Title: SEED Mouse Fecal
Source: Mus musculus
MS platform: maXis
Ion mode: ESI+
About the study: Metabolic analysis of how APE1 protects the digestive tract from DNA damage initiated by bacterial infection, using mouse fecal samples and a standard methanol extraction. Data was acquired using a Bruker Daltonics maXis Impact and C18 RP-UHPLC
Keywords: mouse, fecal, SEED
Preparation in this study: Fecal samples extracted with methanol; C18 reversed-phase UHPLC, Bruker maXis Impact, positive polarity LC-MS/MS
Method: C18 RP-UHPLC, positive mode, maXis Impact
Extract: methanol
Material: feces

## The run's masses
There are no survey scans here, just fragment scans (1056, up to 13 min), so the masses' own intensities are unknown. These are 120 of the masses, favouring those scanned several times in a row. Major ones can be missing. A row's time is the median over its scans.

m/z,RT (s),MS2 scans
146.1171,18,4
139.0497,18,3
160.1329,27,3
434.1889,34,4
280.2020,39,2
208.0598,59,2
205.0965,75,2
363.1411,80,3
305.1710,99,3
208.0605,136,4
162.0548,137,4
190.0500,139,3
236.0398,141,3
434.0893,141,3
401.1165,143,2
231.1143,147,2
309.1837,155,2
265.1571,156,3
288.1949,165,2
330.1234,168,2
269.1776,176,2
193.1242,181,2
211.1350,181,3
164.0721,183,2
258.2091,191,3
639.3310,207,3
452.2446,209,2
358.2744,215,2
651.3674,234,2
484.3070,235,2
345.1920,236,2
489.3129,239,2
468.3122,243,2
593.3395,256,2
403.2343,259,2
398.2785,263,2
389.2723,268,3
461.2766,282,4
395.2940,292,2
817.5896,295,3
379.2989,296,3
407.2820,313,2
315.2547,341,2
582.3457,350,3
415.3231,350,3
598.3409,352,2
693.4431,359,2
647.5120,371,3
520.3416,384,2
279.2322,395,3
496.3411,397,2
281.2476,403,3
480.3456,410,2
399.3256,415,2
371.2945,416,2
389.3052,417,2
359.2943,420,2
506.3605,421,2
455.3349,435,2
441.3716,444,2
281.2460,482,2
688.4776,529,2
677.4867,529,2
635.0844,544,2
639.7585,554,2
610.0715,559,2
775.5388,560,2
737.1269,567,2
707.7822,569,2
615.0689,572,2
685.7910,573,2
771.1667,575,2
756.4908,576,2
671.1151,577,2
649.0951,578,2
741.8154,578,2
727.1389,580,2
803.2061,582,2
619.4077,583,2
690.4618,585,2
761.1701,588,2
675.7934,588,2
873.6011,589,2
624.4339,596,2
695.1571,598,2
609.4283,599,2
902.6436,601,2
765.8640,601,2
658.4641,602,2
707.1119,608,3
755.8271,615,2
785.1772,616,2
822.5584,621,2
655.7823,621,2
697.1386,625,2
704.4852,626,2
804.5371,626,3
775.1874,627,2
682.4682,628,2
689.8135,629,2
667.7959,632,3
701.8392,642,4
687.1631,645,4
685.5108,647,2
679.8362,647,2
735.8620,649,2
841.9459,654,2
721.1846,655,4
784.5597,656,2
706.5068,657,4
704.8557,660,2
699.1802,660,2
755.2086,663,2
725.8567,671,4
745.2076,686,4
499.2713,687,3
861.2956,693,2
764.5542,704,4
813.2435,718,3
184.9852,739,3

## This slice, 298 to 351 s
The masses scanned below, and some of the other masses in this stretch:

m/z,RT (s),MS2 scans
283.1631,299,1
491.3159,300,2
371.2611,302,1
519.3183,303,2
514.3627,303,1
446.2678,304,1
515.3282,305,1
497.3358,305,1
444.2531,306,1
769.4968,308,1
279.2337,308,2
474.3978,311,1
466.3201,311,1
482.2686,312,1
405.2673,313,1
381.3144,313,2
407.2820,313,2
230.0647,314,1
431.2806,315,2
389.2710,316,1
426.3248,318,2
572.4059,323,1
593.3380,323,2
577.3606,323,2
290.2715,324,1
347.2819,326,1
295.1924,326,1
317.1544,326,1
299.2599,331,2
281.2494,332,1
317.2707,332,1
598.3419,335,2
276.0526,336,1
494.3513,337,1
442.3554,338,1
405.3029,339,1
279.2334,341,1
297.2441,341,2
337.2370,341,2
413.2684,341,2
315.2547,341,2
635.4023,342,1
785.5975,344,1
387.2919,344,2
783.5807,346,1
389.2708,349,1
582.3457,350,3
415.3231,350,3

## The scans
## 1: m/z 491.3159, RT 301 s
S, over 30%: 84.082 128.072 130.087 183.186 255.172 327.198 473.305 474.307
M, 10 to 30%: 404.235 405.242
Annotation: Best ion formula, uncertain: C27H43N2O6+. This scan alone may not settle the call. (p = 0.74).
Peaks: 84.082 = C5H10N+; 128.072 = C6H10NO2+; 130.087 = C6H12NO2+; 183.186 = C11H23N2+; 327.198 = C21H27O3+; 473.305 = C27H41N2O5+ loss of H2O

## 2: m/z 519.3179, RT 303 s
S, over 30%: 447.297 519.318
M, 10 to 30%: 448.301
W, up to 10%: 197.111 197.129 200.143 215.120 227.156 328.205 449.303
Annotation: Likely formula C24H48O10 ([M+Na]+, ion C24H48NaO10+). (p = 0.82).
Candidates for C24H48O10 [M+Na]+, with the chance of each: CC(O)COC(C)COC(C)COC(C)COC(C)COC(C)COC(C)COCCC(=O)O 0.22; CC(O)COC(C)COC(C)COC(C)COC(C)COC(C)COC(C)COC(C)C(=O)O (in silico) 0.04; CCCCCCCOCCOCCOCCOCCOCCOCCOCCOCCC(=O)O 0.03; CC(CO)OCC(C)OCC(C)OCC(C)OCC(C)OCC(C)OCC(C)OCCC(=O)O (in silico) 0.03; something else 0.68

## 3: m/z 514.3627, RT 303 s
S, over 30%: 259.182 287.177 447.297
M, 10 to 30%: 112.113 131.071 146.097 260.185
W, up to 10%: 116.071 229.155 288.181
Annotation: Elutes with scan 2, and the two masses fit one molecule, C24H48O10, as [M+Na]+ there and [M+NH4]+ here. That would make the ion C24H52NO10+.

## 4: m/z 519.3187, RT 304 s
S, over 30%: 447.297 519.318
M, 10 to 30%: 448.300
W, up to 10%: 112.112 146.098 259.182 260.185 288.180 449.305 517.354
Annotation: Likely formula C24H48O10 ([M+Na]+, ion C24H48NaO10+). (p = 0.83).
Candidates for C24H48O10 [M+Na]+, with the chance of each: CC(O)COC(C)COC(C)COC(C)COC(C)COC(C)COC(C)COCCC(=O)O 0.22; CC(O)COC(C)COC(C)COC(C)COC(C)COC(C)COC(C)COC(C)C(=O)O (in silico) 0.04; CCCCCCCOCCOCCOCCOCCOCCOCCOCCOCCC(=O)O 0.03; CC(CO)OCC(C)OCC(C)OCC(C)OCC(C)OCC(C)OCC(C)OCCC(=O)O (in silico) 0.03; something else 0.68

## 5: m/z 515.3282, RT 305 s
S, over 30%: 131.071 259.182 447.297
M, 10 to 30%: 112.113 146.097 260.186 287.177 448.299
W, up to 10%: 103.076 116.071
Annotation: Likely formula C28H42N4O5 ([M+H]+, ion C28H43N4O5+). (p = 0.82).
Peaks: 103.076 = C5H11O2+; 112.113 = C7H14N+; 116.071 = C5H10NO2+; 131.071 = C6H11O3+; 146.097 = C10H12N+; 259.182 = C16H23N2O+; 287.177 = C17H23N2O2+; 447.297 = C24H39N4O4+ loss of C4H4O

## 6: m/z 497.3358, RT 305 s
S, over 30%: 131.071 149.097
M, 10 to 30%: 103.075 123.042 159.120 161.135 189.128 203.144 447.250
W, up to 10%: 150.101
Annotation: Appears at about the same time as scan 2, and together they fit one molecule, C24H48O10, as [M+Na]+ there and [M+H]+ here. So this ion is probably C24H49O10+.
Peaks: 103.075 = C5H11O2+; 131.071 = C6H11O3+; 149.097 = C10H13O+; 189.128 = C13H17O+; 203.144 = C14H19O+

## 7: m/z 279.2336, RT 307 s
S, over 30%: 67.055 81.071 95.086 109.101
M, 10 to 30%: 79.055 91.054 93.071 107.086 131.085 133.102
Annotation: Probably FA 18:3, C18H30O2, as [M+H]+. (p = 0.80).
Peaks: 67.055 = C5H7+; 79.055 = C6H7+; 81.071 = C6H9+; 91.054 = C7H7+; 93.071 = C7H9+; 95.086 = C7H11+; 107.086 = C8H11+; 109.101 = C8H13+; 131.085 = C10H11+; 133.102 = C10H13+

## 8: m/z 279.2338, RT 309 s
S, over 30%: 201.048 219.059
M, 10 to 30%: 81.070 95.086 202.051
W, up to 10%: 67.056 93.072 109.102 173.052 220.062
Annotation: Ion formula C18H31O2+; adduct and structure open. This scan alone may not settle the call. Much of the strong signal is not assigned to this ion.

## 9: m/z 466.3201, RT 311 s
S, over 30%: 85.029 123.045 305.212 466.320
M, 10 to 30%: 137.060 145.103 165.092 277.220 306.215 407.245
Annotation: Best ion formula, uncertain: C26H44NO6+. This scan alone may not settle the call. (p = 0.79).
Peaks: 85.029 = C4H5O2+; 123.045 = C7H7O2+; 137.060 = C8H9O2+; 145.103 = C11H13+; 165.092 = C10H13O2+; 305.212 = C19H29O3+; 407.245 = C23H35O6+ loss of C3H9N; 466.320 = precursor

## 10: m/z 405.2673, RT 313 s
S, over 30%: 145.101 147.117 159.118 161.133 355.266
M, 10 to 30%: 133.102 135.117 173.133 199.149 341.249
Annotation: Ion formula C24H37O5+; adduct and structure open. (p = 1.00). Class: Steroids and steroid derivatives.
Peaks: 133.102 = C10H13+; 135.117 = C10H15+; 145.101 = C11H13+; 147.117 = C11H15+; 159.118 = C12H15+; 161.133 = C12H17+; 173.133 = C13H17+; 199.149 = C15H19+; 341.249 = C23H33O2+ loss of CH2O2 + H2O

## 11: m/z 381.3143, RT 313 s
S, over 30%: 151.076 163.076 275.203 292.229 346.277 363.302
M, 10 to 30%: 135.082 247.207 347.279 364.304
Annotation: Best ion formula, uncertain: C22H41N2O3+. (p = 0.55).
Peaks: 135.082 = C9H11O+; 151.076 = C9H11O2+; 163.076 = C10H11O2+; 247.207 = C17H27O+; 292.229 = C18H30NO2+ loss of C4H11NO; 346.277 = C22H36NO2+ loss of H2O + NH3; 363.302 = C22H39N2O2+ loss of H2O

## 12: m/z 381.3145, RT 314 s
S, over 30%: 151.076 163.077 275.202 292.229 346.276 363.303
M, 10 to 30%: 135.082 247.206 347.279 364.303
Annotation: Best ion formula, uncertain: C22H41N2O3+. (p = 0.75).
Peaks: 135.082 = C9H11O+; 151.076 = C9H11O2+; 163.077 = C10H11O2+; 247.206 = C17H27O+; 292.229 = C18H30NO2+ loss of C4H11NO; 346.276 = C22H36NO2+ loss of H2O + NH3; 363.303 = C22H39N2O2+ loss of H2O

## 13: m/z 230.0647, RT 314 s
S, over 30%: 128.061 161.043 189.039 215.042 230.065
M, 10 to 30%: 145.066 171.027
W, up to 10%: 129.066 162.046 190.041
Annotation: Best ion formula, uncertain: C13H12NOS+. This scan alone may not settle the call. (p = 0.89).
Peaks: 145.066 = C10H9O+ loss of C3H3NS; 161.043 = C10H9S+ loss of C3H3NO; 171.027 = C11H7S+ loss of C2H5NO; 189.039 = C11H9OS+ loss of C2H3N; 230.065 = precursor

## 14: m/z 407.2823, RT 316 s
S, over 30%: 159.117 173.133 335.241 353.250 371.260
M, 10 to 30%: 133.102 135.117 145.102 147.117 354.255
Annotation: Likely formula C24H38O5 ([M+H]+, ion C24H39O5+). This scan alone may not settle the call. (p = 0.78).
Peaks: 133.102 = C10H13+; 135.117 = C10H15+; 145.102 = C11H13+; 147.117 = C11H15+; 159.117 = C12H15+; 173.133 = C13H17+; 335.241 = C24H31O+; 353.250 = C24H33O2+ loss of 3 H2O; 371.260 = C24H35O3+ loss of 2 H2O

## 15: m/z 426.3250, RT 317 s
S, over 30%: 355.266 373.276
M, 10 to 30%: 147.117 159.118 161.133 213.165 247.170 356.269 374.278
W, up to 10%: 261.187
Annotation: [M+NH4]+ of C24H40O5: cholic acid, CC(CCC(=O)O)C1CCC2C3C(O)CC4CC(O)CCC4(C)C3CC(O)C12C, or an isomer much like it. (p = 0.98).
Candidates for C24H40O5 [M+NH4]+, with the chance of each: cholic acid, CC(CCC(=O)O)C1CCC2C3C(O)CC4CC(O)CCC4(C)C3CC(O)C12C 0.45; Muricholic acid, CC(CCC(=O)O)C1CCC2C3C(O)C(O)C4CC(O)CCC4(C)C3CCC12C 0.10; CC(CCC(=O)O)C1C(O)CC2C3C(O)CC4CCCCC4(C)C3CC(O)C21C 0.07; CC(CCC(=O)O)C1CC(O)C2C3CCC4CC(O)CCC4(C)C3C(O)CC12C 0.05; 1,3,12-Trihydroxycholan-24-oic acid, CC(CCC(=O)O)C1CCC2C3CCC4CC(O)CC(O)C4(C)C3CC(O)C12C 0.04; something else 0.29
Peaks: 147.117 = C11H15+; 159.118 = C12H15+; 161.133 = C12H17+; 213.165 = C16H21+; 355.266 = C24H35O2+; 373.276 = C24H37O3+ loss of 2 H2O + NH3

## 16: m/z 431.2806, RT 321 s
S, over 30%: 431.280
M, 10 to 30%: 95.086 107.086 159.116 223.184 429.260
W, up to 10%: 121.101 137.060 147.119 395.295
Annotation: Comes out with scan 15, and the two masses fit one molecule, C24H40O5, as [M+NH4]+ there and [M+Na]+ here. Likely cholic acid, CC(CCC(=O)O)C1CCC2C3C(O)CC4CC(O)CCC4(C)C3CC(O)C12C or a close isomer (C24H40O5, [M+Na]+). Another ion of the same compound would help confirm this. (p = 0.80).
Peaks: 95.086 = C7H11+; 107.086 = C8H11+; 121.101 = C9H13+; 137.060 = C8H9O2+; 431.280 = precursor

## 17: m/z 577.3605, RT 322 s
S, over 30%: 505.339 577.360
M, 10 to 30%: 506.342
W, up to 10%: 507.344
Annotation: Likely formula C27H54O11 ([M+Na]+, ion C27H54NaO11+). Another ion of the same compound would help confirm this. (p = 0.72)

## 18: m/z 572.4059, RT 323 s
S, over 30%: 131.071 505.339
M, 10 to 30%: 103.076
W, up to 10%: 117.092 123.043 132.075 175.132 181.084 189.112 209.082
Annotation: Elutes with scan 17, and together they fit one molecule, C27H54O11, as [M+Na]+ there and [M+NH4]+ here. The ion is then C27H58NO11+.
Candidates for C27H54O11 [M+NH4]+, with the chance of each: CC(O)COC(C)COC(C)COC(C)COC(C)COC(C)COC(C)COC(C)COC(C)C(=O)O (in silico) 0.15; CC(O)COC(C)COC(C)COC(C)C(=O)OC(C)COC(C)COC(C)COC(C)COC(C)CO 0.05; CC(O)COC(C)COC(C)COC(C)COC(C)COC(C)COC(C)COC(C)COCCC(=O)O 0.03; something else 0.77
Peaks: 103.076 = C5H11O2+; 117.092 = C6H13O2+; 123.043 = C7H7O2+; 131.071 = C6H11O3+; 175.132 = C9H19O3+; 181.084 = C10H13O3+; 189.112 = C9H17O4+; 505.339 = C26H49O9+

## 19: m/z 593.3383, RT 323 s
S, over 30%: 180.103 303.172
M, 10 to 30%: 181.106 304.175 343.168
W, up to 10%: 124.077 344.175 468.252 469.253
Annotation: Appears at about the same time as scan 17, and together they fit one molecule, C27H54O11, as [M+Na]+ there and [M+K]+ here. From this scan alone: Likely formula C33H44N4O6 ([M+H]+, ion C33H45N4O6+). This scan alone may not settle the call. (p = 0.89).
Candidates for C33H44N4O6 [M+H]+, with the chance of each: Urobilinogen, CCC1=C(C)C(Cc2[nH]c(Cc3[nH]c(CC4NC(=O)C(C)=C4CC)c(C)c3CCC(=O)O)c(CCC(=O)O)c2C)NC1=O 0.38; CCC1=C(C)C(Cc2[nH]c(Cc3[nH]c(CC4NC(=O)C(CC)=C4C)c(C)c3CCC(=O)O)c(CCC(=O)O)c2C)NC1=O 0.12; something else 0.50
Peaks: 124.077 = C7H10NO+; 180.103 = C10H14NO2+; 344.175 = C22H22N3O+

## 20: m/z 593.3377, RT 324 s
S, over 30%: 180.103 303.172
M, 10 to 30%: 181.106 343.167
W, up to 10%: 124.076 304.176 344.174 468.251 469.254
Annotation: Appears at about the same time as scan 17, and the two masses fit one molecule, C27H54O11, as [M+Na]+ there and [M+K]+ here. Going by this scan only: Tentatively Urobilinogen, CCC1=C(C)C(Cc2[nH]c(Cc3[nH]c(CC4NC(=O)C(C)=C4CC)c(C)c3CCC(=O)O)c(CCC(=O)O)c2C)NC1=O (C33H44N4O6, [M+H]+). This scan alone may not settle the call. (p = 0.61).
Candidates for C33H44N4O6 [M+H]+, with the chance of each: Urobilinogen, CCC1=C(C)C(Cc2[nH]c(Cc3[nH]c(CC4NC(=O)C(C)=C4CC)c(C)c3CCC(=O)O)c(CCC(=O)O)c2C)NC1=O 0.61; CCC1=C(C)C(Cc2[nH]c(Cc3[nH]c(CC4NC(=O)C(CC)=C4C)c(C)c3CCC(=O)O)c(CCC(=O)O)c2C)NC1=O 0.05; something else 0.34
Peaks: 124.076 = C7H10NO+; 180.103 = C10H14NO2+; 344.174 = C22H22N3O+

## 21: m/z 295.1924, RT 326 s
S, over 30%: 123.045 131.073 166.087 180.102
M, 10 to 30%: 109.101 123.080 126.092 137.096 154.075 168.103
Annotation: Best ion formula, uncertain: C17H27O4+. This scan alone may not settle the call. Much of the strong signal is not assigned to this ion.

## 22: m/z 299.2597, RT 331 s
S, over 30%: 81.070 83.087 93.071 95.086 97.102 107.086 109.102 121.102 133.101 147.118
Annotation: A weak lead: FA 16:1;O ethyl ester, C18H34O3, [M+H]+. (p = 0.56).
Peaks: 81.070 = C6H9+; 83.087 = C6H11+; 93.071 = C7H9+; 95.086 = C7H11+; 97.102 = C7H13+; 107.086 = C8H11+; 109.102 = C8H13+; 121.102 = C9H13+; 133.101 = C10H13+; 147.118 = C11H15+

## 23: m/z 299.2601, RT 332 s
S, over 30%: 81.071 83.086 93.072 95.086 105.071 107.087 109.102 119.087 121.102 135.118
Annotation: A weak lead: FA 18:1;O, C18H34O3, [M+H]+. (p = 0.51).
Peaks: 81.071 = C6H9+; 83.086 = C6H11+; 93.072 = C7H9+; 95.086 = C7H11+; 105.071 = C8H9+; 107.087 = C8H11+; 109.102 = C8H13+; 119.087 = C9H11+; 121.102 = C9H13+; 135.118 = C10H15+

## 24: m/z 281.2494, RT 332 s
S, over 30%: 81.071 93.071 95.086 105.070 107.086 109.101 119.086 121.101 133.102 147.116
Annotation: Appears at about the same time as scan 22, and the two masses fit one molecule, C18H34O3, as [M+H]+ there and [M+H-H2O]+ here. A weak lead: FA 18:1;O, C18H34O3, [M+H-H2O]+. (p = 0.56).
Peaks: 81.071 = C6H9+; 93.071 = C7H9+; 95.086 = C7H11+; 105.070 = C8H9+; 107.086 = C8H11+; 109.101 = C8H13+; 119.086 = C9H11+; 121.101 = C9H13+; 133.102 = C10H13+; 147.116 = C11H15+

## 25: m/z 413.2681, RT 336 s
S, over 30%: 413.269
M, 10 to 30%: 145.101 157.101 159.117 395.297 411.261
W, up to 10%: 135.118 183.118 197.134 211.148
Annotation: Best ion formula, uncertain: C24H38NaO4+. This scan alone may not settle the call. (p = 0.76).
Candidates for C24H38O4 [M+Na]+, with the chance of each: Apocholic acid, CC(CCC(=O)O)C1CCC2=C3CCC4CC(O)CCC4(C)C3CC(O)C21C 0.09; 3beta,6beta-Dihydroxychol-4-en-24-oic Acid, CC(CCC(=O)O)C1CCC2C3CC(O)C4=CC(O)CCC4(C)C3CCC12C 0.04; something else 0.87
Peaks: 135.118 = C10H15+; 145.101 = C11H13+; 159.117 = C12H15+; 183.118 = C14H15+; 197.134 = C15H17+; 413.269 = precursor

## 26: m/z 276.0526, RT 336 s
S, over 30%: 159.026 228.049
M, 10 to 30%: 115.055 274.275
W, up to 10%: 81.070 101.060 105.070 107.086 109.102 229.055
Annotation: Best ion formula, uncertain: C14H14NOS2+. (p = 0.72).
Peaks: 81.070 = C6H9+; 105.070 = C8H9+; 107.086 = C8H11+; 115.055 = C9H7+; 159.026 = C10H7S+; 228.049 = C13H10NOS+ loss of CH4S

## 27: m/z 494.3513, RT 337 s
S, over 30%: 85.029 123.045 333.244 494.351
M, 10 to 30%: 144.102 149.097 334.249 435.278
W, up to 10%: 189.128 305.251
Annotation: Best ion formula, uncertain: C28H48NO6+. This scan alone may not settle the call. (p = 0.64).
Peaks: 85.029 = C4H5O2+; 123.045 = C7H7O2+; 144.102 = C7H14NO2+; 149.097 = C10H13O+; 189.128 = C13H17O+; 305.251 = C20H33O2+; 333.244 = C21H33O3+; 435.278 = C25H39O6+ loss of C3H9N; 494.351 = precursor

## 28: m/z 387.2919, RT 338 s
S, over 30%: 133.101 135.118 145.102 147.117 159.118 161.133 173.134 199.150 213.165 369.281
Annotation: [M+H-2H2O]+ of C25H42O5; a weak lead is COC(=O)CCC(C)C1CCC2C3C(O)C(O)C4CC(O)CCC4(C)C3CCC12C or something close to it. This scan alone may not settle the call. (p = 0.68).
Candidates, with the chance of each: COC(=O)CCC(C)C1CCC2C3C(O)C(O)C4CC(O)CCC4(C)C3CCC12C as [M+H-2H2O]+ 0.19; COC(=O)CCC(C)C1CCC2C3C(O)CC4(O)CC(O)CCC4(C)C3CCC12C as [M+H-2H2O]+ 0.06; COC(=O)CCC(C)C1CCC2C3CC(=O)C4CC(O)CCC4(C)C3CCC12C as [M+H-H2O]+ 0.03; something else 0.72
Peaks: 133.101 = C10H13+; 135.118 = C10H15+; 145.102 = C11H13+; 147.117 = C11H15+; 159.118 = C12H15+; 161.133 = C12H17+; 173.134 = C13H17+; 199.150 = C15H19+; 213.165 = C16H21+; 369.281 = C25H37O2+ loss of H2O

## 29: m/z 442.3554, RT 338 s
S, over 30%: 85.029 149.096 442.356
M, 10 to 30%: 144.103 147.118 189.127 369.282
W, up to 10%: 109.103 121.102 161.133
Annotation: A weak lead: CAR 18:1;O, C25H47NO5, [M+H]+. (p = 0.53).
Peaks: 85.029 = C4H5O2+; 109.103 = C8H13+; 121.102 = C9H13+; 144.103 = C7H14NO2+; 147.118 = C11H15+; 149.096 = C10H13O+; 161.133 = C12H17+; 189.127 = C13H17O+; 442.356 = precursor

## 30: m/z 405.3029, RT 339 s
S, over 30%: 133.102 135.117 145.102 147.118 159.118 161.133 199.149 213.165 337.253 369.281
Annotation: Appears at about the same time as scan 28, and together they fit one molecule, C25H42O5, as [M+H-2H2O]+ there and [M+H-H2O]+ here. So this ion is probably C25H41O4+.
Candidates for C25H40O4 [M+H]+, with the chance of each: COC(=O)CCC(C)C1CCC2C3C(=O)CC4CC(O)CCC4(C)C3CCC12C 0.24; COC(=O)CCC(C)C1CCC2C3CC(=O)C4CC(O)CCC4(C)C3CCC12C 0.08; something else 0.68
Peaks: 133.102 = C10H13+; 135.117 = C10H15+; 145.102 = C11H13+; 147.118 = C11H15+; 159.118 = C12H15+; 161.133 = C12H17+; 199.149 = C15H19+; 213.165 = C16H21+; 337.253 = C24H33O+; 369.281 = C25H37O2+ loss of 2 H2O

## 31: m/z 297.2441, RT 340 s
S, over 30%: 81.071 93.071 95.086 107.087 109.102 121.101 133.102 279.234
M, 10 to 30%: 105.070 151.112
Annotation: A weak lead: FA 18:2;O, C18H32O3, [M+H]+. (p = 0.55).
Peaks: 81.071 = C6H9+; 93.071 = C7H9+; 95.086 = C7H11+; 105.070 = C8H9+; 107.087 = C8H11+; 109.102 = C8H13+; 121.101 = C9H13+; 133.102 = C10H13+; 151.112 = C10H15O+; 279.234 = C18H31O2+ loss of H2O

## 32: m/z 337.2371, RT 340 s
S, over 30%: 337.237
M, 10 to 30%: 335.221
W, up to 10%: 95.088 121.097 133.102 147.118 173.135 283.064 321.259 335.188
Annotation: Best ion formula, uncertain: C20H33O4+.

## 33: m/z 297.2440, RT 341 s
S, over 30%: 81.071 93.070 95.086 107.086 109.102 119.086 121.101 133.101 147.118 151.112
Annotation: A weak lead: FA 18:2;O, C18H32O3, [M+H]+. (p = 0.55).
Peaks: 81.071 = C6H9+; 93.070 = C7H9+; 95.086 = C7H11+; 107.086 = C8H11+; 109.102 = C8H13+; 119.086 = C9H11+; 121.101 = C9H13+; 133.101 = C10H13+; 147.118 = C11H15+; 151.112 = C10H15O+

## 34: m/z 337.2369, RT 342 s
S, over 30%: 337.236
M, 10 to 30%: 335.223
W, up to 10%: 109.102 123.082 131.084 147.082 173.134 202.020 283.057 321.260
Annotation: Best ion formula, uncertain: C20H33O4+.

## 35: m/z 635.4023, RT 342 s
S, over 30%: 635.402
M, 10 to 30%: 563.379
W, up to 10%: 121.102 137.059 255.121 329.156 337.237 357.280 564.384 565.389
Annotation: Likely formula C30H60O12 ([M+Na]+, ion C30H60NaO12+). Another ion of the same compound would help confirm this. (p = 0.71)

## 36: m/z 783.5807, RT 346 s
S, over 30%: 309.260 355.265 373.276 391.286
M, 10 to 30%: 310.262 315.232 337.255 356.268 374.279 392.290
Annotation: Best ion formula, uncertain: C48H79O8+. The call may need more than this one scan. (p = 0.52).
Candidates for C48H78O8 [M+H]+, with the chance of each: CC(CCC(=O)O)C1CCC2C3C(O)CC4CC(OC(=O)CCC(C)C5CCC6C7C(O)CC8CC(O)CCC8(C)C7CC(O)C56C)CCC4(C)C3CCC12C 0.17; CC(CCC(=O)OC1CCC2(C)C(C1)CC(O)C1C2CC(O)C2(C)C(C(C)CCC(=O)O)CCC12)C1CCC2C3CCC4CC(O)CCC4(C)C3CC(O)C12C 0.04; CC(CCC(=O)OC1CCC2(C)C(C1)CC(O)C1C2CC(O)C2(C)C(C(C)CCC(=O)O)CCC12)C1CCC2C3C(O)CC4CC(O)CCC4(C)C3CCC12C 0.03; something else 0.76
Peaks: 309.260 = C23H33+; 315.232 = C21H31O2+; 337.255 = C24H33O+; 355.265 = C24H35O2+; 373.276 = C24H37O3+; 391.286 = C24H39O4+

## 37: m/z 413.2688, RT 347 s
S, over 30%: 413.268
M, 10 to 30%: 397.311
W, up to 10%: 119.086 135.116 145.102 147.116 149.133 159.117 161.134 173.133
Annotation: Best ion formula, uncertain: C24H38NaO4+. This scan alone may not settle the call. (p = 0.85).
Peaks: 119.086 = C9H11+; 145.102 = C11H13+; 149.133 = C11H17+; 159.117 = C12H15+; 161.134 = C12H17+; 173.133 = C13H17+; 413.268 = precursor

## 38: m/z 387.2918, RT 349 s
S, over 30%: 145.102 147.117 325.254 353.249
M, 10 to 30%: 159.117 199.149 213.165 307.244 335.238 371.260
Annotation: Best ion formula, uncertain: C25H39O3+. (p = 0.69).
Peaks: 145.102 = C11H13+; 147.117 = C11H15+; 159.117 = C12H15+; 199.149 = C15H19+; 213.165 = C16H21+; 307.244 = C23H31+; 325.254 = C23H33O+ loss of C2H6O2; 335.238 = C24H31O+; 353.249 = C24H33O2+; 371.260 = C24H35O3+ loss of CH4

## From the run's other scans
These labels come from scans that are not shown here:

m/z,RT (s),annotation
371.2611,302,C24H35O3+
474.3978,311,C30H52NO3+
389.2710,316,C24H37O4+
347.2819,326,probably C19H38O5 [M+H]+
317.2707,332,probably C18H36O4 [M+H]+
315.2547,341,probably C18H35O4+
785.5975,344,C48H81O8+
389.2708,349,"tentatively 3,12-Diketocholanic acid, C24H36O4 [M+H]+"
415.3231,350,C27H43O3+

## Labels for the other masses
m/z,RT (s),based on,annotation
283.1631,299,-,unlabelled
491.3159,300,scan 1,tentatively C27H43N2O6+
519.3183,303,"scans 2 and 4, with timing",probably [M+Na]+ of the molecule that gives 497.3358 (C24H48O10)
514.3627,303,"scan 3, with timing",probably [M+NH4]+ of the molecule that gives 497.3358 (C24H48O10)
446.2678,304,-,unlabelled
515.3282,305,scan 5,probably C28H42N4O5 [M+H]+
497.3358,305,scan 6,probably C24H48O10 [M+H]+
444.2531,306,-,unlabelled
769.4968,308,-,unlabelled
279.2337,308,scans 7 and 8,"likely FA 18:3, C18H30O2 [M+H]+"
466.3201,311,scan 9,tentatively C26H44NO6+
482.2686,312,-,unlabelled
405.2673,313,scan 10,C24H37O5+
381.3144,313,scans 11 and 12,tentatively C22H41N2O3+
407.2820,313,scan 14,probably C24H38O5 [M+H]+
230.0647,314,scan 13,tentatively C13H12NOS+
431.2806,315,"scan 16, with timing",probably [M+Na]+ of the molecule that gives 426.3248 (cholic acid or an isomer)
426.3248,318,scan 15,"cholic acid or an isomer, C24H40O5 [M+NH4]+"
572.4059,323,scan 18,probably C27H54O11 [M+NH4]+
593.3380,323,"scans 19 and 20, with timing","tentatively Urobilinogen, C33H44N4O6 [M+H]+, though it may just be [M+K]+ of the molecule that gives 572.4059 (C27H54O11)"
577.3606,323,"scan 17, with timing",probably [M+Na]+ of the molecule that gives 572.4059 (C27H54O11)
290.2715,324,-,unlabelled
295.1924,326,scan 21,tentatively C17H27O4+ (the spectrum may be mixed)
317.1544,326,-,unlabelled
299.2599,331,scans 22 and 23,"tentatively FA 16:1;O ethyl ester, C18H34O3 [M+H]+"
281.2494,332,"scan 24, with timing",probably [M+H-H2O]+ of the molecule that gives 299.2599 (tentatively FA 16:1;O ethyl ester)
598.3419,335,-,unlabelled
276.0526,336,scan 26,tentatively C14H14NOS2+
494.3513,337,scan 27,tentatively C28H48NO6+
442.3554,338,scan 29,"tentatively CAR 18:1;O, C25H47NO5 [M+H]+"
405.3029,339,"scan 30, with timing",probably [M+H-H2O]+ of the molecule that gives 387.2919 (C25H42O5)
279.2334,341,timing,probably [M+H-H2O]+ of the molecule that gives 297.2441 (tentatively FA 18:2;O)
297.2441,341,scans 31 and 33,"tentatively FA 18:2;O, C18H32O3 [M+H]+"
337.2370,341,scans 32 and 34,tentatively C20H33O4+
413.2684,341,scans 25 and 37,tentatively C24H38NaO4+
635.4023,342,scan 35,probably C30H60O12 [M+Na]+
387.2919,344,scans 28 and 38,"tentatively COC(=O)CCC(C)C1CCC2C3C(O)C(O)C4CC(O)CCC4(C)C3CCC12C or an isomer, C25H42O5 [M+H-2H2O]+"
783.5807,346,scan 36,tentatively C48H79O8+
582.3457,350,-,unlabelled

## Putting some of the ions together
- At 305 s, 3 masses probably come from one molecule, C24H48O10: 497.3358 [M+H]+, 519.3183 [M+Na]+ and 514.3627 [M+NH4]+.
- At 318 s, 2 masses probably come from one molecule, cholic acid or an isomer (C24H40O5): 426.3248 [M+NH4]+ and 431.2806 [M+Na]+.
- At 323 s, 2 masses probably come from one molecule, C27H54O11: 572.4059 [M+NH4]+ and 577.3606 [M+Na]+.
- At 331 s, 2 masses probably come from one molecule, tentatively FA 16:1;O ethyl ester (C18H34O3): 299.2599 [M+H]+ and 281.2494 [M+H-H2O]+.
- At 341 s, 2 masses probably come from one molecule, tentatively FA 18:2;O (C18H32O3): 297.2441 [M+H]+ and 279.2334 [M+H-H2O]+.
- At 344 s, 2 masses probably come from one molecule, tentatively COC(=O)CCC(C)C1CCC2C3C(O)C(O)C4CC(O)CCC4(C)C3CCC12C or an isomer (C25H42O5): 387.2919 [M+H-2H2O]+ and 405.3029 [M+H-H2O]+.